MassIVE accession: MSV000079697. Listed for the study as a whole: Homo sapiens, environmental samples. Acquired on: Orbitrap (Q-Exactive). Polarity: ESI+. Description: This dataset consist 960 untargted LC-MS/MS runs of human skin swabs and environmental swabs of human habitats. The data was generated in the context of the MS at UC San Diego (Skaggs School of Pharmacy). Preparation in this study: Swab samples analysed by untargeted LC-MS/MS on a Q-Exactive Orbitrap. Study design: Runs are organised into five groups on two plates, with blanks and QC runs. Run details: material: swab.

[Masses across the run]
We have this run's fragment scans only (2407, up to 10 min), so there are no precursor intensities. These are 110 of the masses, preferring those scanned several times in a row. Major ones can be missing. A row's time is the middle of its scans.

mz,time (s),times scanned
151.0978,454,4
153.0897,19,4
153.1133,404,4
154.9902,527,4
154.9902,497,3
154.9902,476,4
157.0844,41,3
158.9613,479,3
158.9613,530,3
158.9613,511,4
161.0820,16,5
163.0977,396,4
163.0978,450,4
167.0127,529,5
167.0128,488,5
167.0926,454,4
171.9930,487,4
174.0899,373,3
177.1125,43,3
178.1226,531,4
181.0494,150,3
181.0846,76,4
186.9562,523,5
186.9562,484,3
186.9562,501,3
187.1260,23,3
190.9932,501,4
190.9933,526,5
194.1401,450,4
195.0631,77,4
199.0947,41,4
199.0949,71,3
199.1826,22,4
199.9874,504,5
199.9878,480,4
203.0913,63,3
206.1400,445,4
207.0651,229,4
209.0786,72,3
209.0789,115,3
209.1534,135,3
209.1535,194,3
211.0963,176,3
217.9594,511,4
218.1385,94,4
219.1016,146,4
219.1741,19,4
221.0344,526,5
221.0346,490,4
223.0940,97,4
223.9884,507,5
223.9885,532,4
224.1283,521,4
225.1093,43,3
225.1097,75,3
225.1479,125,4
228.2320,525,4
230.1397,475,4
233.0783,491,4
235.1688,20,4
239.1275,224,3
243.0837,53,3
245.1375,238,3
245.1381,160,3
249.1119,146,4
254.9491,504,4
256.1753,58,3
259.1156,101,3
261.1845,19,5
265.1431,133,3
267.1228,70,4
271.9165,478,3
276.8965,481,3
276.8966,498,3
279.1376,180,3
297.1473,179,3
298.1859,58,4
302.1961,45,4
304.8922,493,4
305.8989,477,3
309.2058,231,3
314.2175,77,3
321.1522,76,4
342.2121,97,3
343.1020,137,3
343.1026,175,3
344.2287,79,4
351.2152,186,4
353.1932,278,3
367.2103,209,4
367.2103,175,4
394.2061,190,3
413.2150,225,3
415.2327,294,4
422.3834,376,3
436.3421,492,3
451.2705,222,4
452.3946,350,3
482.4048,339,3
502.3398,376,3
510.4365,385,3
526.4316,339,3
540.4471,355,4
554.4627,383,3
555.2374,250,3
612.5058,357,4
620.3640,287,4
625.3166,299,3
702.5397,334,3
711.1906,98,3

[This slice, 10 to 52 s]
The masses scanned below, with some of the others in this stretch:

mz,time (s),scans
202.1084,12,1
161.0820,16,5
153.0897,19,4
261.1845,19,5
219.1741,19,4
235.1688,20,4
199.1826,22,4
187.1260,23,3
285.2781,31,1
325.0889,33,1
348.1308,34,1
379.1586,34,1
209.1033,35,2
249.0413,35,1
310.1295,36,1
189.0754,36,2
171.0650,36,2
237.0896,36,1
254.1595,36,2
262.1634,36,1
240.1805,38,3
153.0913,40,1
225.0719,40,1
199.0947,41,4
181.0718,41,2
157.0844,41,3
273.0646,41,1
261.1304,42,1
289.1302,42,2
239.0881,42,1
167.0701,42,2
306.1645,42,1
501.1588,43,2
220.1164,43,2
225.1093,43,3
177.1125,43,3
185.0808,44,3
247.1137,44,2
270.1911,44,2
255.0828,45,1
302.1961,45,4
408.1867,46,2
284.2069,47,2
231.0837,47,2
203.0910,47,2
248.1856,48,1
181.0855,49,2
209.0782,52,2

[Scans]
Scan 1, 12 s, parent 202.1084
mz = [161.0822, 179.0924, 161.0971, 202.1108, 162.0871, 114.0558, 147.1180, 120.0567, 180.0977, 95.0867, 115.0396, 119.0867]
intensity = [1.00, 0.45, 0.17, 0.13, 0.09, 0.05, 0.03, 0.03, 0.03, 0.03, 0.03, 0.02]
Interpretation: Ion formula C10H12N5+; adduct and structure open.
Fragment ions: 202.1108: C10H12N5+ (precursor); 161.0822: C8H9N4+ loss of C2H3N

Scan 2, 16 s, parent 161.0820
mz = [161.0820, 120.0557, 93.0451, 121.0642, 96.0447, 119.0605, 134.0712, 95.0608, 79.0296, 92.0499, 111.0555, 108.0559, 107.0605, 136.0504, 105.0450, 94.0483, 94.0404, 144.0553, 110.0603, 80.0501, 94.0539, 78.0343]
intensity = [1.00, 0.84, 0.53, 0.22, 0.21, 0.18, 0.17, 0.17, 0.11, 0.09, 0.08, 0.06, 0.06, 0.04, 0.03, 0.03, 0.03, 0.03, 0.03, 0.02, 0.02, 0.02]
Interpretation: Ion formula C8H9N4+; adduct and structure open.
Fragment ions: 161.0820: C8H9N4+ (precursor); 134.0712: C7H8N3+ loss of HCN; 121.0642: C6H7N3+•; 120.0557: C6H6N3+ loss of C2H3N; 119.0605: C7H7N2+ loss of CH2N2; 108.0559: C5H6N3+ loss of C3H3N; 107.0605: C6H7N2+ loss of C2H2N2; 95.0608: C5H7N2+ loss of C3H2N2; 93.0451: C5H5N2+ loss of C3H4N2; 92.0499: C6H6N+ loss of C2H3N3; 79.0296: C4H3N2+ loss of C4H6N2

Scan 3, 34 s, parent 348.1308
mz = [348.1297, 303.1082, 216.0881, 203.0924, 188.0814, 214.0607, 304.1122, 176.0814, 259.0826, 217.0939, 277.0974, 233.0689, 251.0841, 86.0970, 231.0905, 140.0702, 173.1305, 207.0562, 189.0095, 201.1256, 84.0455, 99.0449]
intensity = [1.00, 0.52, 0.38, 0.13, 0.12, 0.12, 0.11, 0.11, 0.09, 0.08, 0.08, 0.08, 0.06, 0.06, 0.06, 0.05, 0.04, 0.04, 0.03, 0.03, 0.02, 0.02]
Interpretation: Kinetin Riboside, OCC1OC(n2cnc3c(NCc4ccco4)ncnc32)C(O)C1O or a close isomer (C15H17N5O5, [M+H]+).
Possible structures for C15H17N5O5 [M+H]+ (probability): Kinetin Riboside, OCC1OC(n2cnc3c(NCc4ccco4)ncnc32)C(O)C1O (0.48); CC#Cc1nc(N)c2c(C(N)=O)cn(C3OC(CO)C(O)C3O)c2n1 (0.06); something else (0.46)
Fragment ions: 348.1297: C15H18N5O5+ (precursor); 303.1082: C14H15N4O4+ loss of CH3NO; 259.0826: C12H11N4O3+ loss of C3H7NO2; 216.0881: C10H10N5O+; 214.0607: C11H8N3O2+; 207.0562: C13H7N2O+; 188.0814: C10H10N3O+; 176.0814: C9H10N3O+; 140.0702: C7H10NO2+; 86.0970: C5H12N+

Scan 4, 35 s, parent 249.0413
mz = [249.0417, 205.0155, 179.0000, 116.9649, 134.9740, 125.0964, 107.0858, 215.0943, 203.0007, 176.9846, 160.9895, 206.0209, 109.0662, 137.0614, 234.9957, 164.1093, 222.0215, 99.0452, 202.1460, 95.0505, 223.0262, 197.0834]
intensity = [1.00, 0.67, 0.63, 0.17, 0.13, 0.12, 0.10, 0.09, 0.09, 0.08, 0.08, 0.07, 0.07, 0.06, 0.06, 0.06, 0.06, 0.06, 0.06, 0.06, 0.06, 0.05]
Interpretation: Mass differences fit C2H6O to 203.0007. By mass alone: 107.0858 C8H11+. No formula scored well. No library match.

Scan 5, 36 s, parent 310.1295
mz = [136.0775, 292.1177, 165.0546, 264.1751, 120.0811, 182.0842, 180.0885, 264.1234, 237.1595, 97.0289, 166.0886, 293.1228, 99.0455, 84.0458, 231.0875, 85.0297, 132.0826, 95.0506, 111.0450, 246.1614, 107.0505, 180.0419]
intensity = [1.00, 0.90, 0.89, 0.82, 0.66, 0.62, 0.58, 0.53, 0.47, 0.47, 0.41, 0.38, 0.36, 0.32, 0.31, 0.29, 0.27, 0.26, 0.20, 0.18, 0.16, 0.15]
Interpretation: Mass differences fit CH2O2 to 264.1234, C8H13NO5 to 107.0505. By mass alone: 120.0811 C8H10N+, 97.0289 C5H5O2+. No formula scored well. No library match.

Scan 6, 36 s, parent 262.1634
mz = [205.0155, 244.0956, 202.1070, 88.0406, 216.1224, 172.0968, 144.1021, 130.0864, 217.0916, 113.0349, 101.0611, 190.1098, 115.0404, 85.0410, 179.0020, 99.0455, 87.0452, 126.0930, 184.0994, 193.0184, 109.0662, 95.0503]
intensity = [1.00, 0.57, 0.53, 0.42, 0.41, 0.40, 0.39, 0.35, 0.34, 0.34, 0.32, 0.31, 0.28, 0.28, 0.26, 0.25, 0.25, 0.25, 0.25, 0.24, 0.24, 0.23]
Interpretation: Ion formula probably C12H24NO5+. A better scan would help confirm this.

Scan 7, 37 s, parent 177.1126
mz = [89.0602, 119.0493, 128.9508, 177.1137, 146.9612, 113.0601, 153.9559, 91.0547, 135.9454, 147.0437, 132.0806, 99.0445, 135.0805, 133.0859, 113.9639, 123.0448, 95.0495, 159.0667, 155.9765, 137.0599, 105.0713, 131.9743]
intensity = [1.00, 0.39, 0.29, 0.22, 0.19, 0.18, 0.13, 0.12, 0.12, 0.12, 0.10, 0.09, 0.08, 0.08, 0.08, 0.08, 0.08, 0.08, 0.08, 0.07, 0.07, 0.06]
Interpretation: Ion formula C8H17O4+; adduct and structure open. A better scan would help confirm this.
Fragment ions: 177.1137: C8H17O4+ (precursor); 133.0859: C6H13O3+ loss of C2H4O; 113.0601: C6H9O2+; 99.0445: C5H7O2+; 95.0495: C6H7O+; 91.0547: C7H7+; 89.0602: C4H9O2+ loss of C4H8O2

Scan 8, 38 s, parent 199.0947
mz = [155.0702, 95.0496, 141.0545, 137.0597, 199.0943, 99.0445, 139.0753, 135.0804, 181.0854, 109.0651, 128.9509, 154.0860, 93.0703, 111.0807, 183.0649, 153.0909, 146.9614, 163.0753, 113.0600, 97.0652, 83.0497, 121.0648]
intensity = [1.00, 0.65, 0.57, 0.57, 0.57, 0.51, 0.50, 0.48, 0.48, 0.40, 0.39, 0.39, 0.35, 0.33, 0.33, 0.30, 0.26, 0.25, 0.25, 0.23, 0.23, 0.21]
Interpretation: Mass differences fit H2O to 181.0854. By mass alone: 155.0702 C8H11O3+, 141.0545 C7H9O3+, 135.0804 C9H11O+, 121.0648 C8H9O+. No formula scored well. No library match.

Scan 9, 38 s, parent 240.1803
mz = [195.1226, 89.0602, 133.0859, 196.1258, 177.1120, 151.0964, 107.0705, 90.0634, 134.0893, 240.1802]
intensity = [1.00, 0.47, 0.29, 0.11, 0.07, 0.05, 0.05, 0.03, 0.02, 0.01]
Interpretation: [M+NH4]+ of C10H22O5, probably 3,6,9,12-Tetraoxatetradecan-1-ol, CCOCCOCCOCCOCCO. Class: Organooxygen compounds.
Possible structures for C10H22O5 [M+NH4]+ (probability): 3,6,9,12-Tetraoxatetradecan-1-ol, CCOCCOCCOCCOCCO (0.73); something else (0.27)
Fragment ions: 240.1802: C10H26NO5+ (precursor); 195.1226: C8H19O5+ loss of C2H7N; 177.1120: C8H17O4+; 151.0964: C6H15O4+ from *OCCOCCOCCO; 107.0705: C4H11O3+ from *OCCOCCO; 89.0602: C4H9O2+

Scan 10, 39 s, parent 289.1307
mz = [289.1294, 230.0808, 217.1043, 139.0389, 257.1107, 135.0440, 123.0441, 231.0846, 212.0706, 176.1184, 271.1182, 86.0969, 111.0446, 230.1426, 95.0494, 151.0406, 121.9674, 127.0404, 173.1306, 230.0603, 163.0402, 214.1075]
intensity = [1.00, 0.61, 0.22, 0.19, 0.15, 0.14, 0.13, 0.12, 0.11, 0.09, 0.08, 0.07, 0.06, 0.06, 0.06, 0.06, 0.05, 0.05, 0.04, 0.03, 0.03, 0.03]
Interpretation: Ion formula probably C14H17N4O3+. A better scan would help confirm this.
Fragment ions: 289.1294: C14H17N4O3+ (precursor); 271.1182: C14H15N4O2+ loss of H2O; 230.0808: C13H12NO3+ loss of CH5N3; 212.0706: C13H10NO2+ loss of CH7N3O; 176.1184: C10H14N3+; 139.0389: C7H7O3+; 135.0440: C8H7O2+; 123.0441: C7H7O2+; 111.0446: C6H7O2+; 95.0494: C6H7O+; 86.0969: C5H12N+

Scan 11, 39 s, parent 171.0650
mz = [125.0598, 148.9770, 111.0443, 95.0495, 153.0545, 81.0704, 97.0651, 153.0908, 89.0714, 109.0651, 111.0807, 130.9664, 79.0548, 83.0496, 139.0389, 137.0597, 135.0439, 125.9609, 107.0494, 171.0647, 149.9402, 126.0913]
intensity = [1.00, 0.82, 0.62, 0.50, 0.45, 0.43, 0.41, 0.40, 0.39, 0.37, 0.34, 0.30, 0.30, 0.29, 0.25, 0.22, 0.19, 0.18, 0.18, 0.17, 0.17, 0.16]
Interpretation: Ion C8H11O4+, likely [M+H]+ of C8H10O4; structure open.
Fragment ions: 171.0647: C8H11O4+ (precursor); 153.0545: C8H9O3+ loss of H2O; 139.0389: C7H7O3+ loss of CH4O; 135.0439: C8H7O2+ loss of 2 H2O; 125.0598: C7H9O2+ loss of CH2O2; 111.0443: C6H7O2+ loss of C2H4O2; 109.0651: C7H9O+ loss of CH2O3; 107.0494: C7H7O+ loss of CH2O2 + H2O; 97.0651: C6H9O+ loss of C2H2O3; 95.0495: C6H7O+ loss of C2H4O3; 83.0496: C5H7O+ loss of C3H4O3; 81.0704: C6H9+ loss of C2H2O4; 79.0548: C6H7+ loss of C2H4O4

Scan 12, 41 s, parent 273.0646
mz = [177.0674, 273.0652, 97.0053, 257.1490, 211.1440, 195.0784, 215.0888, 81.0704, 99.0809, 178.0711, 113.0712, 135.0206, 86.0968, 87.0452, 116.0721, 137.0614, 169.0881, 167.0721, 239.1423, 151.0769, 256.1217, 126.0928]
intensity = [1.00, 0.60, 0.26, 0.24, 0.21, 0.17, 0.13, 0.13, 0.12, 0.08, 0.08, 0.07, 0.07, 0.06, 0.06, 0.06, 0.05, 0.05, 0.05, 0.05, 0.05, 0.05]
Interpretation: By mass alone: 113.0712 C5H9N2O+, 99.0809 C6H11O+, 86.0968 C5H12N+, 81.0704 C6H9+. No formula scored well. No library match.

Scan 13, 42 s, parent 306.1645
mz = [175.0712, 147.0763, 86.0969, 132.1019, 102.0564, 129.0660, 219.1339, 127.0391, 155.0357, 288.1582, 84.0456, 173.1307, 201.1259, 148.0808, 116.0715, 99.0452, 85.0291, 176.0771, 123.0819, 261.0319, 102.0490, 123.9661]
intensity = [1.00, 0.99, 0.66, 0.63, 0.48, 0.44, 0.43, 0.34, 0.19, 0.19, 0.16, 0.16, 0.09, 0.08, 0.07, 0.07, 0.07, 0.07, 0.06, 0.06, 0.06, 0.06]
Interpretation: Ion C12H24N3O6+, likely [M+H]+ of C12H23N3O6; structure open.
Fragment ions: 219.1339: C9H19N2O4+ loss of C3H5NO2; 175.0712: C6H11N2O4+; 147.0763: C5H11N2O3+; 132.1019: C6H14NO2+; 129.0660: C5H9N2O2+; 127.0391: C6H7O3+; 116.0715: C5H10NO2+; 86.0969: C5H12N+; 85.0291: C4H5O2+

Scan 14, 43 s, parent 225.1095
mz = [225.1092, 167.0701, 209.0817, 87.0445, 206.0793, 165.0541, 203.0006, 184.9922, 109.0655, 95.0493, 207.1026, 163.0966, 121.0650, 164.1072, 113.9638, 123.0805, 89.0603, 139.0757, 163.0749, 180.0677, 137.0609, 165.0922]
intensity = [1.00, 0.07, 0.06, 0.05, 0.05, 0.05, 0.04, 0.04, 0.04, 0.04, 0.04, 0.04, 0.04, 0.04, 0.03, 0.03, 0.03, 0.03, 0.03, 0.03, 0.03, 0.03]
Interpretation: Ion C10H18NaO4+, likely [M+Na]+ of C10H18O4; structure open.

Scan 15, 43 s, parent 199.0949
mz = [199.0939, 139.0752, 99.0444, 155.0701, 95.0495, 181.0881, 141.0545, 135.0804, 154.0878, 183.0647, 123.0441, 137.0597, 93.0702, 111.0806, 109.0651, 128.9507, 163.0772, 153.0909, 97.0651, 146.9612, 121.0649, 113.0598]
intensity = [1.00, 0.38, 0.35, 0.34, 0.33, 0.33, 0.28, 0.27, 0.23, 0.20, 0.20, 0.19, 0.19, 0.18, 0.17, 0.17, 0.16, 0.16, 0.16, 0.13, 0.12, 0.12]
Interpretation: Mass differences fit CH2O2 to 153.0909, C2H4O2 to 139.0752. By mass alone: 155.0701 C8H11O3+, 141.0545 C7H9O3+, 135.0804 C9H11O+, 123.0441 C7H7O2+, 121.0649 C8H9O+, 113.0598 C6H9O2+, 111.0806 C7H11O+, 109.0651 C7H9O+, 99.0444 C5H7O2+, 97.0651 C6H9O+, 95.0495 C6H7O+, 93.0702 C7H9+. No formula scored well. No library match.

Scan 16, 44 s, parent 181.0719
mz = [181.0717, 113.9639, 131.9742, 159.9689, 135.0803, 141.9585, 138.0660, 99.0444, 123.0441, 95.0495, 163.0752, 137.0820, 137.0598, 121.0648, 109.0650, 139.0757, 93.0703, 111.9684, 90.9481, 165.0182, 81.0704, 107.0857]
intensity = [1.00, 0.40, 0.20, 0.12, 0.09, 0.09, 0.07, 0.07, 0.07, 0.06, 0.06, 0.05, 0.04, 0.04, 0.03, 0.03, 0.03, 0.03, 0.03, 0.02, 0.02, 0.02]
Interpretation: Ion formula probably C7H9N4O2+.

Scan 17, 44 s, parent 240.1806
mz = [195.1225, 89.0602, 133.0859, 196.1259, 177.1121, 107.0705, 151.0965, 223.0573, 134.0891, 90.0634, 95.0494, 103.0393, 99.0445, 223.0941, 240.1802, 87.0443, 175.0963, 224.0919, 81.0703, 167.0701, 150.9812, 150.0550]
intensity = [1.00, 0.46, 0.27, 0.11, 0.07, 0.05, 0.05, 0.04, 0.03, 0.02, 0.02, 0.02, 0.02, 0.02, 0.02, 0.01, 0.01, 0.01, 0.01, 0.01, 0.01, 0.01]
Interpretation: [M+NH4]+ of C10H22O5, probably 3,6,9,12-Tetraoxatetradecan-1-ol, CCOCCOCCOCCOCCO. Class: Organooxygen compounds.
Possible structures for C10H22O5 [M+NH4]+ (probability): 3,6,9,12-Tetraoxatetradecan-1-ol, CCOCCOCCOCCOCCO (0.73); something else (0.27)
Fragment ions: 240.1802: C10H26NO5+ (precursor); 195.1225: C8H19O5+ loss of C2H7N; 177.1121: C8H17O4+; 151.0965: C6H15O4+ from *OCCOCCOCCO; 107.0705: C4H11O3+ from *OCCOCCO; 89.0602: C4H9O2+

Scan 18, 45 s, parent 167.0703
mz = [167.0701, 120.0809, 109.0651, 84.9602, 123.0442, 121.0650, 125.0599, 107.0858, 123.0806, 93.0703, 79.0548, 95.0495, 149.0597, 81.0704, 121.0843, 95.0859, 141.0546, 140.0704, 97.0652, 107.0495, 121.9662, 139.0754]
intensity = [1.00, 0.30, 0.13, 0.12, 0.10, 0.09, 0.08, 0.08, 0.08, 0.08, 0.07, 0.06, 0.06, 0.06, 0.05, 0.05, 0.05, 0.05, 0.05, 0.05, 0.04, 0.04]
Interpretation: Mass differences fit H2O to 149.0597, C2H2O to 125.0599, CH2O2 to 121.0650, C2H2O3 to 93.0703. By mass alone: 141.0546 C7H9O3+, 125.0599 C7H9O2+, 123.0442 C7H7O2+, 121.0650 C8H9O+, 109.0651 C7H9O+, 107.0858 C8H11+, 107.0495 C7H7O+, 97.0652 C6H9O+, 95.0859 C7H11+, 95.0495 C6H7O+, 93.0703 C7H9+, 81.0704 C6H9+, 79.0548 C6H7+. No formula scored well. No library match.

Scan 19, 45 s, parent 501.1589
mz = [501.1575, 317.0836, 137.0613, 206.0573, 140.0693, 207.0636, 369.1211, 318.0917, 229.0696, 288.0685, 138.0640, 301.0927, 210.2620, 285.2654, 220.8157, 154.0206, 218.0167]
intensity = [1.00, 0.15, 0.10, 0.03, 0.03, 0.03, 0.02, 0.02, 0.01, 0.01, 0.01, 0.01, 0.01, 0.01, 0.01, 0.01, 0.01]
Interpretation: Ion formula probably C20H30NaO13+. A better scan would help confirm this.
Possible structures for C20H30O13 [M+Na]+ (probability): Kelampayoside A, COc1cc(OC2OC(COC3OCC(O)(CO)C3O)C(O)C(O)C2O)cc(OC)c1OC (0.13); COc1cc(OC2OC(COC3OCC(O)C(O)C3O)C(O)C(O)C2O)cc(OC)c1OC (0.03); something else (0.84)
Fragment ions: 501.1575: C20H30NaO13+ (precursor); 317.0836: C11H18NaO9+; 301.0927: C13H17O8+; 207.0636: C9H12NaO4+; 206.0573: C11H10O4+•

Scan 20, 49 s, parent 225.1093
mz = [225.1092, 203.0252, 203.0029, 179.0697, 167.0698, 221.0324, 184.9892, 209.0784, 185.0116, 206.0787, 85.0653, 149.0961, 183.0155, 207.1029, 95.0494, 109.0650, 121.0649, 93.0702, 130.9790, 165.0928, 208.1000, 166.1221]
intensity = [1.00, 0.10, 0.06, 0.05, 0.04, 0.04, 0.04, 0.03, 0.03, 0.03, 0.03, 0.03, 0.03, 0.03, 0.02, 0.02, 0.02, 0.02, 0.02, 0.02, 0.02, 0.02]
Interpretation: Ion formula probably C10H18NaO4+. A better scan would help confirm this.

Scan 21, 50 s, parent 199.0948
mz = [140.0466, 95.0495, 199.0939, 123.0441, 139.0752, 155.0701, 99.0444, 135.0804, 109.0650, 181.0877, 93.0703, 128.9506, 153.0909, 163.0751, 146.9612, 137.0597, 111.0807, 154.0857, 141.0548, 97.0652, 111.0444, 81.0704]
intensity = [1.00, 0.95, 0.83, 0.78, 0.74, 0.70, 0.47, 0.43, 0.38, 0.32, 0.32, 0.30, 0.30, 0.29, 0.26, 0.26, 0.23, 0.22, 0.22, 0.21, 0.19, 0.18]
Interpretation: Mass differences fit 2 H2O to 163.0751. By mass alone: 155.0701 C8H11O3+, 141.0548 C7H9O3+, 135.0804 C9H11O+, 123.0441 C7H7O2+, 111.0807 C7H11O+, 109.0650 C7H9O+. No formula scored well. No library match.

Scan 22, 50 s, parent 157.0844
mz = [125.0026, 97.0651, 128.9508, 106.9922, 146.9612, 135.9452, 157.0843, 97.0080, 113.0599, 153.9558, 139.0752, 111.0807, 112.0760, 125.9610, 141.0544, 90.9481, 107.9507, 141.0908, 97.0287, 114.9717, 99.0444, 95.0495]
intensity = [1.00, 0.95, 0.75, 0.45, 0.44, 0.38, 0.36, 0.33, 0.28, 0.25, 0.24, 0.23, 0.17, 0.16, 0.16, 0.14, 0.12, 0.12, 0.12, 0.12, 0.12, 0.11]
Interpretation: By mass alone: 141.0908 C8H13O2+, 141.0544 C7H9O3+, 113.0599 C6H9O2+, 112.0760 C6H10NO+, 111.0807 C7H11O+, 99.0444 C5H7O2+, 97.0651 C6H9O+, 97.0287 C5H5O2+, 95.0495 C6H7O+. No formula scored well. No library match.

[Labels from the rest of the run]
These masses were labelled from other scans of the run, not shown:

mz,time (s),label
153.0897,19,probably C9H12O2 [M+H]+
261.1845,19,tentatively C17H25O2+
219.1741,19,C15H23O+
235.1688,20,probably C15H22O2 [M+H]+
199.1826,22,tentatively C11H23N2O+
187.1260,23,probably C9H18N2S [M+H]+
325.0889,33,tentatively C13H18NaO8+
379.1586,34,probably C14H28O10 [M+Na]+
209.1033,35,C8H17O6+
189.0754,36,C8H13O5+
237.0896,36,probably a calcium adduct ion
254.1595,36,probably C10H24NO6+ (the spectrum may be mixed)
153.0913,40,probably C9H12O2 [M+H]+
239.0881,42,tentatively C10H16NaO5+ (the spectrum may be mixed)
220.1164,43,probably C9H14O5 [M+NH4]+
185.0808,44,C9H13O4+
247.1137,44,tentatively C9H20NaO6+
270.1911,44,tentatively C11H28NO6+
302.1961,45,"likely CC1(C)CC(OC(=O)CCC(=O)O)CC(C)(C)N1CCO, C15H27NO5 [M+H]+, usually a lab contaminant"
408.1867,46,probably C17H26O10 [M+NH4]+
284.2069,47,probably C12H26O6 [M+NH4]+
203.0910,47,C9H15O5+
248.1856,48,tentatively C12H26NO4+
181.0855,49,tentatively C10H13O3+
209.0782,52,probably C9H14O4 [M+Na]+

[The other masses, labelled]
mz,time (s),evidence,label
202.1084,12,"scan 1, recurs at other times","C10H12N5+ (perhaps background, or a peak's tail)"
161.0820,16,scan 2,C8H9N4+
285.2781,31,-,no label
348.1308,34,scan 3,"Kinetin Riboside or an isomer, C15H17N5O5 [M+H]+"
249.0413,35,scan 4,no label
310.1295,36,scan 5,no label
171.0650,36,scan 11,probably C8H10O4 [M+H]+
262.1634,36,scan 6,tentatively C12H24NO5+
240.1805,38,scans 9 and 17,"likely 3,6,9,12-Tetraoxatetradecan-1-ol, C10H22O5 [M+NH4]+, usually a lab contaminant"
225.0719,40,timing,probably [M+Na]+ of the molecule that gives 220.1164 (C9H14O5)
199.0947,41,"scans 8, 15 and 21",no label
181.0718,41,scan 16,tentatively C7H9N4O2+
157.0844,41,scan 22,no label
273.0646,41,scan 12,no label
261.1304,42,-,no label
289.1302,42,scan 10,tentatively C14H17N4O3+
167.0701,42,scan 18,no label
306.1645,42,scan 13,probably C12H23N3O6 [M+H]+
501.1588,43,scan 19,tentatively C20H30NaO13+
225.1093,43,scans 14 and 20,probably C10H18O4 [M+Na]+
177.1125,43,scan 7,probably C8H17O4+
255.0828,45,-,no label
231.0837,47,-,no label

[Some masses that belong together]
- At 43 s, 2 masses probably come from one molecule, C9H14O5: 220.1164 [M+NH4]+ and 225.0719 [M+Na]+.